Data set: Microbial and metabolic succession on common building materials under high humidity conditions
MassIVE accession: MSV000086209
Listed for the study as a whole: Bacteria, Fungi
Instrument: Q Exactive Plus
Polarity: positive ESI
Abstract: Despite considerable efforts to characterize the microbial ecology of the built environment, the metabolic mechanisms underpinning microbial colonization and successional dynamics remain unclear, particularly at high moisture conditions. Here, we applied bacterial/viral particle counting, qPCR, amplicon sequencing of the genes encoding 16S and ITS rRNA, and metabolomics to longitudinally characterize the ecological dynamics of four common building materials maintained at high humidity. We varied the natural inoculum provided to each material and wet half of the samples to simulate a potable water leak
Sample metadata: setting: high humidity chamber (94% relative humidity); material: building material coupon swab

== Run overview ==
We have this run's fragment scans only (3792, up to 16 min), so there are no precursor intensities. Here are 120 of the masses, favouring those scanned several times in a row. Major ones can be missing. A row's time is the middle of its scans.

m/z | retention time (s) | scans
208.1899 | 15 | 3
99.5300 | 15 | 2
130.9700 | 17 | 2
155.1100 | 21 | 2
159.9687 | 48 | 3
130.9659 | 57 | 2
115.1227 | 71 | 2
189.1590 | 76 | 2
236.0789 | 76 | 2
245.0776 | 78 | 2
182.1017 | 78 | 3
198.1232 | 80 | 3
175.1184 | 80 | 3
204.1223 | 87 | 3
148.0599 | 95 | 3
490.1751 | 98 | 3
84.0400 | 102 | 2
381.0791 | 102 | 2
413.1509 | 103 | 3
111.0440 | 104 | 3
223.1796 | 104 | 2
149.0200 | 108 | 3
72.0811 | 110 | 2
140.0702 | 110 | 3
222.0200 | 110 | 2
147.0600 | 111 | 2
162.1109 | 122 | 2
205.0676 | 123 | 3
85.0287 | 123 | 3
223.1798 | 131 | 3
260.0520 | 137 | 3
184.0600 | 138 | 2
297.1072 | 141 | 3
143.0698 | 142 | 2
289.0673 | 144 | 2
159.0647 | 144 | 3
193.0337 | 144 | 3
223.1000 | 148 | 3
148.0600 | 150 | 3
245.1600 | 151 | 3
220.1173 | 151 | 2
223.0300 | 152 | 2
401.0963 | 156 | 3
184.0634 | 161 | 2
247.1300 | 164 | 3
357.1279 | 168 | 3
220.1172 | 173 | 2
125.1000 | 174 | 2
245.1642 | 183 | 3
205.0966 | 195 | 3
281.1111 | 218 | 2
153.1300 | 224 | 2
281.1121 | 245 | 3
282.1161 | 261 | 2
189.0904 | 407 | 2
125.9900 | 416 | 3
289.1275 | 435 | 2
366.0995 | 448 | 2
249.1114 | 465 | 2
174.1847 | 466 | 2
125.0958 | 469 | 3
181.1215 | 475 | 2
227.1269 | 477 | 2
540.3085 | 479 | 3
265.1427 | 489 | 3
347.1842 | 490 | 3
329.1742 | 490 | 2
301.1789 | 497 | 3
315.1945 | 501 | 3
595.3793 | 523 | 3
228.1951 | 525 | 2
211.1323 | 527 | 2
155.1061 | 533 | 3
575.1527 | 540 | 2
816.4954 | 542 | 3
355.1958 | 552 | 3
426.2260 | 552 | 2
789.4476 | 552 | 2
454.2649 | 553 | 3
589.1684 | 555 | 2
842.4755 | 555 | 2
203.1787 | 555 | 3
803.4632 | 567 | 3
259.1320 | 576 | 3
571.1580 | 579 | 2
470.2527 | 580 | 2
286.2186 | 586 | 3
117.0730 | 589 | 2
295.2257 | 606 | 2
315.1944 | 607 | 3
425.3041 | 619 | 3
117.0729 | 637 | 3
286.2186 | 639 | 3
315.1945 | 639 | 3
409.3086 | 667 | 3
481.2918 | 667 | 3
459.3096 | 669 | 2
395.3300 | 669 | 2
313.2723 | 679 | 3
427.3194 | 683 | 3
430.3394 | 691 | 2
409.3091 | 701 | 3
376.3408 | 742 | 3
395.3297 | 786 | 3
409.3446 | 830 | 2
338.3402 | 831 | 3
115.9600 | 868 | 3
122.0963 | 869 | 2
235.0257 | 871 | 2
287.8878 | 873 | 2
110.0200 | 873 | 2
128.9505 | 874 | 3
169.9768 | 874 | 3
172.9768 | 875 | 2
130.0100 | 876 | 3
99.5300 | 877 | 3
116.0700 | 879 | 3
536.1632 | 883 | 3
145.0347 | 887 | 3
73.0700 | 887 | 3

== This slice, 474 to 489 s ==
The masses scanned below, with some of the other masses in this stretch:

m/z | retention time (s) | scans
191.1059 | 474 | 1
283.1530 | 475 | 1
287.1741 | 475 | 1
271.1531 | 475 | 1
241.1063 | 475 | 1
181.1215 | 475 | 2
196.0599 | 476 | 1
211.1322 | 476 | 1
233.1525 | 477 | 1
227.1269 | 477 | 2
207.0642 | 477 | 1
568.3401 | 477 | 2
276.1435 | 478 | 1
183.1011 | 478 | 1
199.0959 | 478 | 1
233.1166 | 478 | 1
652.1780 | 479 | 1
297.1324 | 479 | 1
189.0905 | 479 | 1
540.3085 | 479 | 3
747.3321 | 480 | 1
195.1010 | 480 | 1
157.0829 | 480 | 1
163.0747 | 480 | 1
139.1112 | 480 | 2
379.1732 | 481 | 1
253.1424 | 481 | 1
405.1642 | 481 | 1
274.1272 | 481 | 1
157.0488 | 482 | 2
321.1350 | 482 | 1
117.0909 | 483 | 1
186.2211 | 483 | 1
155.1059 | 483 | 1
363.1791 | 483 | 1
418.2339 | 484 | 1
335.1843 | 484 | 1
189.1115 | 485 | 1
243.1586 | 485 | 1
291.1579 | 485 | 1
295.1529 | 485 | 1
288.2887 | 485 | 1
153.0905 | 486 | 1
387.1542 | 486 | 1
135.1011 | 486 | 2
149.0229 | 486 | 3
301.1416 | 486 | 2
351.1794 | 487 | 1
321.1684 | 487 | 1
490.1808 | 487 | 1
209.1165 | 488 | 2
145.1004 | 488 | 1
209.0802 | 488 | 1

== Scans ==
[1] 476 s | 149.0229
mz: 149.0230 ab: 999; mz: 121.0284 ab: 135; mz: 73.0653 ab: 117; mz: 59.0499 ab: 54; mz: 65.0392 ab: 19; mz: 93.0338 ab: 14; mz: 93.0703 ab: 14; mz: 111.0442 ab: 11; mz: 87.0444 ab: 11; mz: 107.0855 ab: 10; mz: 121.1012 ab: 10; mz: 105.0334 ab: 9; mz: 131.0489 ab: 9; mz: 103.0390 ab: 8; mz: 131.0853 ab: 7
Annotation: Ion formula C8H5O3+; adduct and structure open.

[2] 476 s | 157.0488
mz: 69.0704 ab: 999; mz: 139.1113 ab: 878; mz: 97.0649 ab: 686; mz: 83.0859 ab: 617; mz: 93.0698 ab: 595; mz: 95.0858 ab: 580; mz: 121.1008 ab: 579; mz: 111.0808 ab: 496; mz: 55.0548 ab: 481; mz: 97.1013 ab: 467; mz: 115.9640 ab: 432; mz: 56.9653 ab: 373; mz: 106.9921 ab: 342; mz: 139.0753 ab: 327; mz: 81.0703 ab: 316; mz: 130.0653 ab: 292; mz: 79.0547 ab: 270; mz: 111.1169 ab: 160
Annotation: Assigned ions: 79.0547 C6H7+, 69.0704 C5H9+, 55.0548 C4H7+. Ion formula probably C7H9O4+. Much of the strong signal is not assigned to this ion.

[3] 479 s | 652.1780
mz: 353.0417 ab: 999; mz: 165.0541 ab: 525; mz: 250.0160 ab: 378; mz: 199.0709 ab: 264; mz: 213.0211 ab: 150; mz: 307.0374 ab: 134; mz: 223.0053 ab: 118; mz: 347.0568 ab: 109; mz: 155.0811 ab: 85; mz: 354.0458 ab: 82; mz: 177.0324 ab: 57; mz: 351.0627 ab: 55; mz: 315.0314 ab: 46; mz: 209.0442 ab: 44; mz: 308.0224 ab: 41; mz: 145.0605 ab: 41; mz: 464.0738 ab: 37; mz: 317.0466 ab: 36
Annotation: Ion formula probably C28H34N3O13S+.

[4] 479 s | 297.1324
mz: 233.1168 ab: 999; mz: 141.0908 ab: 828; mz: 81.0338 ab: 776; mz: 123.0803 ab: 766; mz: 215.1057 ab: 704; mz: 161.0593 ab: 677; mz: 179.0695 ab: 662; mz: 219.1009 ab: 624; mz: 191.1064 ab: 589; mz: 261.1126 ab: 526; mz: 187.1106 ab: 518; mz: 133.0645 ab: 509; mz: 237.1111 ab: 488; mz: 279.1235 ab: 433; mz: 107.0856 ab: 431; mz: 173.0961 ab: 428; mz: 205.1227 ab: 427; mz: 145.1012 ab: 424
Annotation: Assigned ions: 233.1168 C14H17O3+, 141.0908 C8H13O2+. Ion C15H21O6+, likely [M+H]+ of C15H20O6; structure open.

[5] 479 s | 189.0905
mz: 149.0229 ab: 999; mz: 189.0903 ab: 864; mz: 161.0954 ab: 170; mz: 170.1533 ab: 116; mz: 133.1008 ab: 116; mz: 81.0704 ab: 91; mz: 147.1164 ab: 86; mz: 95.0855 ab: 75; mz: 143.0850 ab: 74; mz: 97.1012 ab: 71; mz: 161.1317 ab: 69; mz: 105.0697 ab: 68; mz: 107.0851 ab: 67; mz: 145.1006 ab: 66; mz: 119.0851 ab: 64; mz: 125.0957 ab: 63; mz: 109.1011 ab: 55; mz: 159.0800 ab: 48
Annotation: Ion formula C12H13O2+; adduct and structure open.

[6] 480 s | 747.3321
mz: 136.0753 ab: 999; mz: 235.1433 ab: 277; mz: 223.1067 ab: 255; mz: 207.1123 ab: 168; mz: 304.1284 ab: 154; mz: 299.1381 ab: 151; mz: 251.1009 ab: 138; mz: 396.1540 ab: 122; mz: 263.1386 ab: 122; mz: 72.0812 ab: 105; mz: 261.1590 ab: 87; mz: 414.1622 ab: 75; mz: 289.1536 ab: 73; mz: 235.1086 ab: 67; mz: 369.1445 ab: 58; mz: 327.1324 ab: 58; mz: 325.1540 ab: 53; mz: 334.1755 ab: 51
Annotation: Ion formula probably C40H52NaO12+. Another ion of the same compound would help confirm this. Much of the strong signal is not assigned to this ion.

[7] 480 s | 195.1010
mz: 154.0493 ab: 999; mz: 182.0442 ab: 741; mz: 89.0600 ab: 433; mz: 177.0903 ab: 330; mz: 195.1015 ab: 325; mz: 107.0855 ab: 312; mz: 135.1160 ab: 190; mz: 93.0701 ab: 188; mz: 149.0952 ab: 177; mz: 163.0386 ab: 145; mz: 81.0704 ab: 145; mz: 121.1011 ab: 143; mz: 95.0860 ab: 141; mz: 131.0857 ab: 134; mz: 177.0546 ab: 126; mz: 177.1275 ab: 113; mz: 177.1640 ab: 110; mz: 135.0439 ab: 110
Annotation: Fragment formulas: 177.0903 C11H13O2+, 149.0952 C10H13O+, 107.0855 C8H11+, 93.0701 C7H9+. Ion formula C11H15O3+; adduct and structure open.

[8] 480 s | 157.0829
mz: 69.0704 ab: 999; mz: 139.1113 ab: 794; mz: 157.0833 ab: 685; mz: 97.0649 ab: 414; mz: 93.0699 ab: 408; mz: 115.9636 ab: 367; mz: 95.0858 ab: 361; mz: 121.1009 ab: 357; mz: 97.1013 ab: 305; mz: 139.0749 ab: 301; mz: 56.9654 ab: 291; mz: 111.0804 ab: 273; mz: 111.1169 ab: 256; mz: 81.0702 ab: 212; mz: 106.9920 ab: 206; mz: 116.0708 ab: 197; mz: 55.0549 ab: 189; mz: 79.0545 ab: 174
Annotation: Ion formula probably C6H14NaO3+. A better scan would help confirm this. Much of the strong signal is not assigned to this ion.

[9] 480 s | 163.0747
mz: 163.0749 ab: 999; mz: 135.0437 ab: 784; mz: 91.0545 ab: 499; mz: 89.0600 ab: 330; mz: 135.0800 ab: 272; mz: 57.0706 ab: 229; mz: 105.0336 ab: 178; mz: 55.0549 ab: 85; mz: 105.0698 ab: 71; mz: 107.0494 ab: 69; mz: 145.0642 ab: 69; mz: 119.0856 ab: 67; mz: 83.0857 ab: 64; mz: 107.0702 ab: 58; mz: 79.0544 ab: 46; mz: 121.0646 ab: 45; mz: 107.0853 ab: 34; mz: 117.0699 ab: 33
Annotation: Peaks explained: 135.0800 C9H11O+, 135.0437 C8H7O2+, 91.0545 C7H7+. Ion formula C10H11O2+; adduct and structure open.

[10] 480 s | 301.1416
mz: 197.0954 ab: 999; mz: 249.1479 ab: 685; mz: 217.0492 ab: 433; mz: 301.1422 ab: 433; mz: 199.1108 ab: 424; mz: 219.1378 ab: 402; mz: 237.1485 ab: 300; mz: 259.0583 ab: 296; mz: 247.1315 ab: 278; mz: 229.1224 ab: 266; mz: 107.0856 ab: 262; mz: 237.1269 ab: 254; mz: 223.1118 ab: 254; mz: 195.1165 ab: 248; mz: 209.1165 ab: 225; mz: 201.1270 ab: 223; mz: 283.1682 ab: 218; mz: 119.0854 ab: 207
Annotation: Ion formula probably C18H21O4+. A better scan would help confirm this.

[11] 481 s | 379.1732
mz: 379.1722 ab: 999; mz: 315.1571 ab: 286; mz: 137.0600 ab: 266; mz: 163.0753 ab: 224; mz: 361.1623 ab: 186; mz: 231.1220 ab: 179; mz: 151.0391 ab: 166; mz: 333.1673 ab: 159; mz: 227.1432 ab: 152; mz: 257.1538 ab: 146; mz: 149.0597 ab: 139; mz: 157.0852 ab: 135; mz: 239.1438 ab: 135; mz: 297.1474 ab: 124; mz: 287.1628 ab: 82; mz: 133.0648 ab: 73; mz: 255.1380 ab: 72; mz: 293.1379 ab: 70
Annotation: Neutral losses: CH2O2 + H2O to 315.1571. Low-mass fragments fit 137.0600 C8H9O2+.

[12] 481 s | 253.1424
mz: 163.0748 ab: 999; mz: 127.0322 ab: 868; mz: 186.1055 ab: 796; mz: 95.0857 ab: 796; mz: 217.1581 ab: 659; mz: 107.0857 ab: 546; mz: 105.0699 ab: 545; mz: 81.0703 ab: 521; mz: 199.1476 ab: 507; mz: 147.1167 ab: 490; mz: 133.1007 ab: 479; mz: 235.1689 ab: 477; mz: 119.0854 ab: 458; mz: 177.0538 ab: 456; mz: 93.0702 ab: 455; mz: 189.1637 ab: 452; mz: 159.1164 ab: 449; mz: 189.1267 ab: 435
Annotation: Peaks explained: 163.0748 C10H11O2+, 107.0857 C8H11+, 105.0699 C8H9+, 95.0857 C7H11+. Ion C14H21O4+, likely [M+H]+ of C14H20O4; structure open.

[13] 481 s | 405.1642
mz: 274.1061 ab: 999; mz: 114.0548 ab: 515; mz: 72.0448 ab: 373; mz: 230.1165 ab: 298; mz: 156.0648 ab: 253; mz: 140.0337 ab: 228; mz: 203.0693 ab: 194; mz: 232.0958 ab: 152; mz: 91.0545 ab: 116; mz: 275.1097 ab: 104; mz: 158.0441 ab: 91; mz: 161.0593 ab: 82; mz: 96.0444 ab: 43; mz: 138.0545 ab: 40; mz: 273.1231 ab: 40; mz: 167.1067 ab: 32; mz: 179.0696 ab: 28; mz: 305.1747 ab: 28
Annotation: Candidate ion formulas, none certain: C20H25N2O7+, score 0.67. The first would be C20H24N2O7 as [M+H]+. Low-mass fragments fit 140.0337 C6H6NO3+, 114.0548 C5H8NO2+, 91.0545 C7H7+, 72.0448 C3H6NO+.

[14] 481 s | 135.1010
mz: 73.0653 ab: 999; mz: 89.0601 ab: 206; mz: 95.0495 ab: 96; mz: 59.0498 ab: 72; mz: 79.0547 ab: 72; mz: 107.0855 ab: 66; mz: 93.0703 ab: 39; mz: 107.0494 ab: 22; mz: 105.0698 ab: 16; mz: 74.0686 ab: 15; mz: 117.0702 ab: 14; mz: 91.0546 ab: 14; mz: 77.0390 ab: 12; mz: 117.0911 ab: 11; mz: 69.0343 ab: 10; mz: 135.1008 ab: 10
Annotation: Likely 2-(2-Ethoxyethoxy)ethanol, CCOCCOCCO (C6H14O3, [M+H]+). Likely class: Organooxygen compounds.
Possible structures for C6H14O3 [M+H]+ (probability): 0.79 2-(2-Ethoxyethoxy)ethanol, CCOCCOCCO | 0.21 not listed

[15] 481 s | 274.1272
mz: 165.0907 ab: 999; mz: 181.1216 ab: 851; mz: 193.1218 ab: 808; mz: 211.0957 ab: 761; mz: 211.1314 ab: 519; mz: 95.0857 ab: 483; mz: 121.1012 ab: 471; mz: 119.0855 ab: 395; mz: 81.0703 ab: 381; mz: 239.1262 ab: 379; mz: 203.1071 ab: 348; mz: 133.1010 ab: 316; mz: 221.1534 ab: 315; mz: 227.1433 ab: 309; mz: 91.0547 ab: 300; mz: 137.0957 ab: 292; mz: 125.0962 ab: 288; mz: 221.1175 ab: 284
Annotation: Ion formula C12H20NO6+; adduct and structure open. A better scan would help confirm this.

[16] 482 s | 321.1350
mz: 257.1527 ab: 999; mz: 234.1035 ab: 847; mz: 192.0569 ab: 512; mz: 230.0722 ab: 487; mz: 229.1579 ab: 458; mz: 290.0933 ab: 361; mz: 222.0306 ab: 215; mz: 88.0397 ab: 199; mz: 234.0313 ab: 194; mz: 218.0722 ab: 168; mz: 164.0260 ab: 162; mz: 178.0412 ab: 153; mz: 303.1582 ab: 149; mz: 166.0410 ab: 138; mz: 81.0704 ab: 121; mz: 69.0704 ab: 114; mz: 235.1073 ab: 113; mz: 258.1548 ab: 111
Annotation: Assigned product ions: 257.1527 C17H21O2+, 234.1035 C14H17ClN+, 230.0722 C14H13ClN+, 192.0569 C11H11ClN+. Ion formula probably C17H22ClN2O2+.
Possible structures for C17H21ClN2O2 [M+H]+ (probability): 0.14 COC(=O)C1Cc2c([nH]c3cc(Cl)ccc23)C(CC(C)C)N1 | 0.86 not listed

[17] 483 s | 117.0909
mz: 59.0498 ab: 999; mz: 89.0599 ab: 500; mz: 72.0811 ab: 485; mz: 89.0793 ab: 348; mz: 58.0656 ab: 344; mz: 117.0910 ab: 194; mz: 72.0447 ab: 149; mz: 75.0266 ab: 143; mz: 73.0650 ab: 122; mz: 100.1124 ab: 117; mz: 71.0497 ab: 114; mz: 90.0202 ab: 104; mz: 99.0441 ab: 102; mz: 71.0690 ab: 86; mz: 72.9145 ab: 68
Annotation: Peaks explained: 89.0599 C4H9O2+, 73.0650 C4H9O+, 71.0497 C4H7O+, 59.0498 C3H7O+. Ion formula probably C6H13O2+.

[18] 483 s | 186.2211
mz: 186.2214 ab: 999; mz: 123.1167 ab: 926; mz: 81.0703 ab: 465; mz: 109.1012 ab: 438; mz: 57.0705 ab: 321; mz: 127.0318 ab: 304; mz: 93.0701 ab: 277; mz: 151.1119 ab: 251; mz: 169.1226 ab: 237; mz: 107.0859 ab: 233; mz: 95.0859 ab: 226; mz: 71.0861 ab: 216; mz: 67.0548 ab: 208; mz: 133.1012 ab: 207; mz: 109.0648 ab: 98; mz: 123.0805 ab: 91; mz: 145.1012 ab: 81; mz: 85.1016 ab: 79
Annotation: Ion formula C12H28N+; adduct and structure open.

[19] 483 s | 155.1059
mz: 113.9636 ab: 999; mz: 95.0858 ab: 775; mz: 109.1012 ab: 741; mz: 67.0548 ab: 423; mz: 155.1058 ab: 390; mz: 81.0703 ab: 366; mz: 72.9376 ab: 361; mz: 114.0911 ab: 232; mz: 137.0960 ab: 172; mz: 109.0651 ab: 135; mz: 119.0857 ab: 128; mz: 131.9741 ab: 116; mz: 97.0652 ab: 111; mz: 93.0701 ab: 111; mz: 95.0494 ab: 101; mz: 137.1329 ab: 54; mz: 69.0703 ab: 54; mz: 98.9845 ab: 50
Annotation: Ion C9H15O2+, likely [M+H]+ of C9H14O2; structure open.
Possible structures for C9H14O2 [M+H]+ (probability): 0.15 5-pent-1-enyloxolan-2-one, CCCC=CC1CCC(=O)O1 | 0.85 not listed

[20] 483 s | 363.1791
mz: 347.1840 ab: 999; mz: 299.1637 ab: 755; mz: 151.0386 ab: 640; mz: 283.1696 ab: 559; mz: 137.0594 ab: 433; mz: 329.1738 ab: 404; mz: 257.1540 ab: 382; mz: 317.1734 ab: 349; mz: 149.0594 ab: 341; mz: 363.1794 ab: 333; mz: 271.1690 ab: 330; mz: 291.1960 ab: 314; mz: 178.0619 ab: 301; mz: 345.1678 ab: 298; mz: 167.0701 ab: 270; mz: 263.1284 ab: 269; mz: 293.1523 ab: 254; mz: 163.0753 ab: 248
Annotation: Ion C20H27O6+, likely [M+H]+ of C20H26O6; structure open. Likely class: Prenol lipids.
Possible structures for C20H26O6 [M+H]+ (probability): 0.21 Nodosin, C=C1C(=O)C23CC1CC(O)C2C12COC(O)C1C(C)(C)CCC2OC3=O | 0.03 Enmein, 13-deoxy-19-hydroxy-, (19R)-, C=C1C(=O)C23C(=O)OC4CCC(C)(C)C5C(O)OCC45C2CCC1C3O | 0.76 not listed

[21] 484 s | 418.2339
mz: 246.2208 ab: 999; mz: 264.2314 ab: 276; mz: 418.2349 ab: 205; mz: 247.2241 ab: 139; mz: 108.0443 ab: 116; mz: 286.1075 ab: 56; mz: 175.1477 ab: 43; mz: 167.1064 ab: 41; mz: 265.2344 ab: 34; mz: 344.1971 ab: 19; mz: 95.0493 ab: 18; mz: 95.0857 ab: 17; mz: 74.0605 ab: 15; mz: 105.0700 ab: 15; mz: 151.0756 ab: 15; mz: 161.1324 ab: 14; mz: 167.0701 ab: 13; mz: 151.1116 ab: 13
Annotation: Assigned product ions: 264.2314 C17H30NO+, 246.2208 C17H28N+. Ion C20H37NO6P+, likely [M+H]+ of C20H36NO6P; structure open.
Possible structures for C20H36NO6P [M+H]+ (probability): 0.38 C=C1C2CN(CCOP(=O)(O)OCC(O)CO)CC3C2C(C(C)C)CCC13C | 0.62 not listed

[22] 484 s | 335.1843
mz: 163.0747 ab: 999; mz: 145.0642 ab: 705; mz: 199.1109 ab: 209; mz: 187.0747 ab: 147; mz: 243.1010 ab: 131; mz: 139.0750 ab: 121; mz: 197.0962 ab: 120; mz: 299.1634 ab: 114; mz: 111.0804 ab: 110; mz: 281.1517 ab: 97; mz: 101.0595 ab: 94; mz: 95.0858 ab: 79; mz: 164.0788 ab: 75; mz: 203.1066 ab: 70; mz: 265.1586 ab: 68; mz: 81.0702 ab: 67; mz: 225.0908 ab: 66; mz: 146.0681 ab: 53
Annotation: Assigned ions: 199.1109 C14H15O+, 187.0747 C12H11O2+, 163.0747 C10H11O2+, 145.0642 C10H9O+. Ion formula C19H27O5+; adduct and structure open.

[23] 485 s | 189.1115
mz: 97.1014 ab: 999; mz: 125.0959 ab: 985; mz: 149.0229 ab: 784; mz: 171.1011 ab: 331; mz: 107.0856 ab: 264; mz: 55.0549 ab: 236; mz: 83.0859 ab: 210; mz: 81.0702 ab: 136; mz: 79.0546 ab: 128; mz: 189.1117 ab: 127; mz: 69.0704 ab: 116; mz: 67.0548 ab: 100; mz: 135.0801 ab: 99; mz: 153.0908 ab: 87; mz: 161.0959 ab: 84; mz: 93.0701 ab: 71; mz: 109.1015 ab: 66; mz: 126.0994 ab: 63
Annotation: [M+H]+ of C9H16O4; best candidate, uncertain: Azelaic acid, O=C(O)CCCCCCCC(=O)O. Likely class: Fatty Acyls.
Possible structures for C9H16O4 [M+H]+ (probability): 0.63 Azelaic acid, O=C(O)CCCCCCCC(=O)O | 0.37 not listed

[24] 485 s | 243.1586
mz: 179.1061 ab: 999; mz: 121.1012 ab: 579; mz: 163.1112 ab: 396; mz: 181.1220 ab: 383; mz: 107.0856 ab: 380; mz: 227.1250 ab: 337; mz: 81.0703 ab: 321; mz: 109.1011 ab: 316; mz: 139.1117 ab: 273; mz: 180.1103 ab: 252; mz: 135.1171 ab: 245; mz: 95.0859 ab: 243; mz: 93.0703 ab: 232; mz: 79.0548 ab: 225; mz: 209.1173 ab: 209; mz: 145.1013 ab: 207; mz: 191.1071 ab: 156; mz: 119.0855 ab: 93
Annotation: Fragments: 179.1061 C11H15O2+, 121.1012 C9H13+. Ion formula probably C13H23O4+.

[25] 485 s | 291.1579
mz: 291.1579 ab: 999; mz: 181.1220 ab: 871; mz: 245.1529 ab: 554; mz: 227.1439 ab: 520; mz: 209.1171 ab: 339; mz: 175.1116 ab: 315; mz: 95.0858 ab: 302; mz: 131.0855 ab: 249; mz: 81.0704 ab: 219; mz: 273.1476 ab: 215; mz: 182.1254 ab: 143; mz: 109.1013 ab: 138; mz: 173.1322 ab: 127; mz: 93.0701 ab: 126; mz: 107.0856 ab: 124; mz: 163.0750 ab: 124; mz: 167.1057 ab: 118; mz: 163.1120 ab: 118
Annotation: Assigned ions: 245.1529 C16H21O2+, 209.1171 C12H17O3+, 181.1220 C11H17O2+, 175.1116 C12H15O+. Ion formula C17H23O4+; adduct and structure open.

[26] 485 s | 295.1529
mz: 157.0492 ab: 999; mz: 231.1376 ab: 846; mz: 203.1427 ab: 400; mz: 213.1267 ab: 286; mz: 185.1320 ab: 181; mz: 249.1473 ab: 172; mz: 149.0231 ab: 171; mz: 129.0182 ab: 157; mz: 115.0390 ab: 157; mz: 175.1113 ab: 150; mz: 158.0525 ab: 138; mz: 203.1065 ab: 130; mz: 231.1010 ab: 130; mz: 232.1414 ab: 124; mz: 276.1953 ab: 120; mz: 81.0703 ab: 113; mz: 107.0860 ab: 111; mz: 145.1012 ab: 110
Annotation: Fragment formulas: 231.1376 C15H19O2+, 213.1267 C15H17O+, 203.1427 C14H19O+, 157.0492 C7H9O4+. Ion formula C16H23O5+; adduct and structure open.

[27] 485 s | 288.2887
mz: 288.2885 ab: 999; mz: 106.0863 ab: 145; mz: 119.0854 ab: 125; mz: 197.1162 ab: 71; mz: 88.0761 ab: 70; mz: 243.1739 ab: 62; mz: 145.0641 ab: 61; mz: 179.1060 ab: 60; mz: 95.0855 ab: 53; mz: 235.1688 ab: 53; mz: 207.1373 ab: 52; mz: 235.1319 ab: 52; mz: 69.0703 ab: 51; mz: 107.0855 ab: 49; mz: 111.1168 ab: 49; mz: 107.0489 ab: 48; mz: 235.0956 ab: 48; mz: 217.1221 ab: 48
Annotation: Ion formula probably C17H38NO2+.

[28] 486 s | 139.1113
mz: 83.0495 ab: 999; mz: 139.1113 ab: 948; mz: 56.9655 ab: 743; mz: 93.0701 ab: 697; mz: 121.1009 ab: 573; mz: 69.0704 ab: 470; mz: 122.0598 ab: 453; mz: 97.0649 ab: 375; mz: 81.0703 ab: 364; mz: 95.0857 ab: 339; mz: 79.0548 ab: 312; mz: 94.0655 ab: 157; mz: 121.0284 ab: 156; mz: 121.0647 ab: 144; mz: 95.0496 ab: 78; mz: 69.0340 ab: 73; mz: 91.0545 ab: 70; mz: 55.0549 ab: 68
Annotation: Ion formula C9H15O+; adduct and structure open.

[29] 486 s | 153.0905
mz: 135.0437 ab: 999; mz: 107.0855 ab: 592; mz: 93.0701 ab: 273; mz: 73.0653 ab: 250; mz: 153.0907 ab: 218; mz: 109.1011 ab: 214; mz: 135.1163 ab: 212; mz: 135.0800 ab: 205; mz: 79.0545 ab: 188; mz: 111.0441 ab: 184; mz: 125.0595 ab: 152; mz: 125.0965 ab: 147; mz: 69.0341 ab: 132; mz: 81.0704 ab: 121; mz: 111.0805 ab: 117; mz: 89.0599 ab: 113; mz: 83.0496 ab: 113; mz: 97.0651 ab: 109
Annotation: Elutes with scan 23, and the two masses fit one molecule, C9H16O4, as [M+H]+ there and [M+H-2H2O]+ here. That would make the ion C9H13O2+.

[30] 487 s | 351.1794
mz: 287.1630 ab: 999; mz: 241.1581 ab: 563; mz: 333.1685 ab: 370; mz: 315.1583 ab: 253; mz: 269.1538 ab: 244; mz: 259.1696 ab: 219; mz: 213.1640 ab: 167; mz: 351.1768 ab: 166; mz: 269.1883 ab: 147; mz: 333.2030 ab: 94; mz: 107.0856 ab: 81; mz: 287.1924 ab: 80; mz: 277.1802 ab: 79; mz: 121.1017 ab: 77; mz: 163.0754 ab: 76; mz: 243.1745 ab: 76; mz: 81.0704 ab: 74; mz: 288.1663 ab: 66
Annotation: Ion C19H27O6+, likely [M+H]+ of C19H26O6; structure open.

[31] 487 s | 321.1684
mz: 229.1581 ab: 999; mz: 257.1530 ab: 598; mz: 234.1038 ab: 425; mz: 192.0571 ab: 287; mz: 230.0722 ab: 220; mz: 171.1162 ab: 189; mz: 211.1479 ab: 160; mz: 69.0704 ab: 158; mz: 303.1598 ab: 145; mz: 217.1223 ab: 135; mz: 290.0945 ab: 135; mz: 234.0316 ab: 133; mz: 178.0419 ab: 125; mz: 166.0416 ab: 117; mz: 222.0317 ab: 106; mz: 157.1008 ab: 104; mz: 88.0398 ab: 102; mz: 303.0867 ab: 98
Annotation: Ion formula C18H25O5+; adduct and structure open.

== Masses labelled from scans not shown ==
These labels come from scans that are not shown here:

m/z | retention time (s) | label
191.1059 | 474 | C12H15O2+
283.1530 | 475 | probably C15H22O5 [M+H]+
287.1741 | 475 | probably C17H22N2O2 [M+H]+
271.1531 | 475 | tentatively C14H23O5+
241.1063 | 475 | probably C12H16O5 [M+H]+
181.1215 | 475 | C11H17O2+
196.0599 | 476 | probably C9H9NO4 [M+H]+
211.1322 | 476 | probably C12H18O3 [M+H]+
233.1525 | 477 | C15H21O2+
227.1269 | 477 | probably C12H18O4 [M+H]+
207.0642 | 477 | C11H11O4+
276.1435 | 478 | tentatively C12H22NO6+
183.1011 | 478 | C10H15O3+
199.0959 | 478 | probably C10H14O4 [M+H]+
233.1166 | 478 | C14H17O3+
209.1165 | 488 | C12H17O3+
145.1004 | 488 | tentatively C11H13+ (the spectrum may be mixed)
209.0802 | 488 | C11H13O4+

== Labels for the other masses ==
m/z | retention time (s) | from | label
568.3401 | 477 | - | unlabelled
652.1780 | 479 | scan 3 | tentatively C28H34N3O13S+
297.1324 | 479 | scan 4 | probably C15H20O6 [M+H]+
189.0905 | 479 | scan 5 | probably C12H13O2+
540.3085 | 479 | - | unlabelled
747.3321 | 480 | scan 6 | tentatively C40H52NaO12+ (the spectrum may be mixed)
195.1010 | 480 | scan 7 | probably C11H15O3+
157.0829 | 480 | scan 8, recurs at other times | tentatively C6H14NaO3+ (the spectrum may be mixed) (perhaps background, or a peak's tail)
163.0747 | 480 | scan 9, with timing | probably [M+H-2H2O]+ of the molecule that gives 199.0959 (C10H14O4)
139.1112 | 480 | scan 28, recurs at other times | C9H15O+ (perhaps background, or a peak's tail)
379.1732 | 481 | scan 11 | unlabelled
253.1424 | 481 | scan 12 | probably C14H20O4 [M+H]+
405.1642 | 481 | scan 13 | unlabelled
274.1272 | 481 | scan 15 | probably C12H20NO6+
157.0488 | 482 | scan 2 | tentatively C7H9O4+ (the spectrum may be mixed)
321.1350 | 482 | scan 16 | tentatively C17H22ClN2O2+
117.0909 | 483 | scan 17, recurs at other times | tentatively C6H13O2+ (perhaps background, or a peak's tail)
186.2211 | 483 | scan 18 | probably C12H28N+
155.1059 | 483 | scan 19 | probably C9H14O2 [M+H]+
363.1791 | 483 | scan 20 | probably C20H26O6 [M+H]+
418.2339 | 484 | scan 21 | probably C20H36NO6P [M+H]+
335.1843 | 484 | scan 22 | C19H27O5+
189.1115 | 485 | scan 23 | tentatively Azelaic acid, C9H16O4 [M+H]+
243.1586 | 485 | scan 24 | tentatively C13H23O4+
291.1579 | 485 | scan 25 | C17H23O4+
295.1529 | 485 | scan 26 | C16H23O5+
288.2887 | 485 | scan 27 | tentatively C17H38NO2+
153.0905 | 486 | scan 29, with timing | probably [M+H-2H2O]+ of the molecule that gives 189.1115 (tentatively Azelaic acid)
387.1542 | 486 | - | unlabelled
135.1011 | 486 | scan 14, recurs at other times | likely 2-(2-Ethoxyethoxy)ethanol, C6H14O3 [M+H]+, usually a lab contaminant (perhaps background, or a peak's tail)
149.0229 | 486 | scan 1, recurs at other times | probably C8H5O3+ (perhaps background, or a peak's tail)
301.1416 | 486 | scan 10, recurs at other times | tentatively C18H21O4+ (perhaps background, or a peak's tail)
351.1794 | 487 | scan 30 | probably C19H26O6 [M+H]+
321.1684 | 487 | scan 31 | C18H25O5+
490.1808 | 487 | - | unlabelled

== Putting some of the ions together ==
- At 478 s, 2 masses probably come from one molecule, C10H14O4: 199.0959 [M+H]+ and 163.0747 [M+H-2H2O]+.
- At 485 s, 2 masses probably come from one molecule, tentatively Azelaic acid (C9H16O4): 189.1115 [M+H]+ and 153.0905 [M+H-2H2O]+.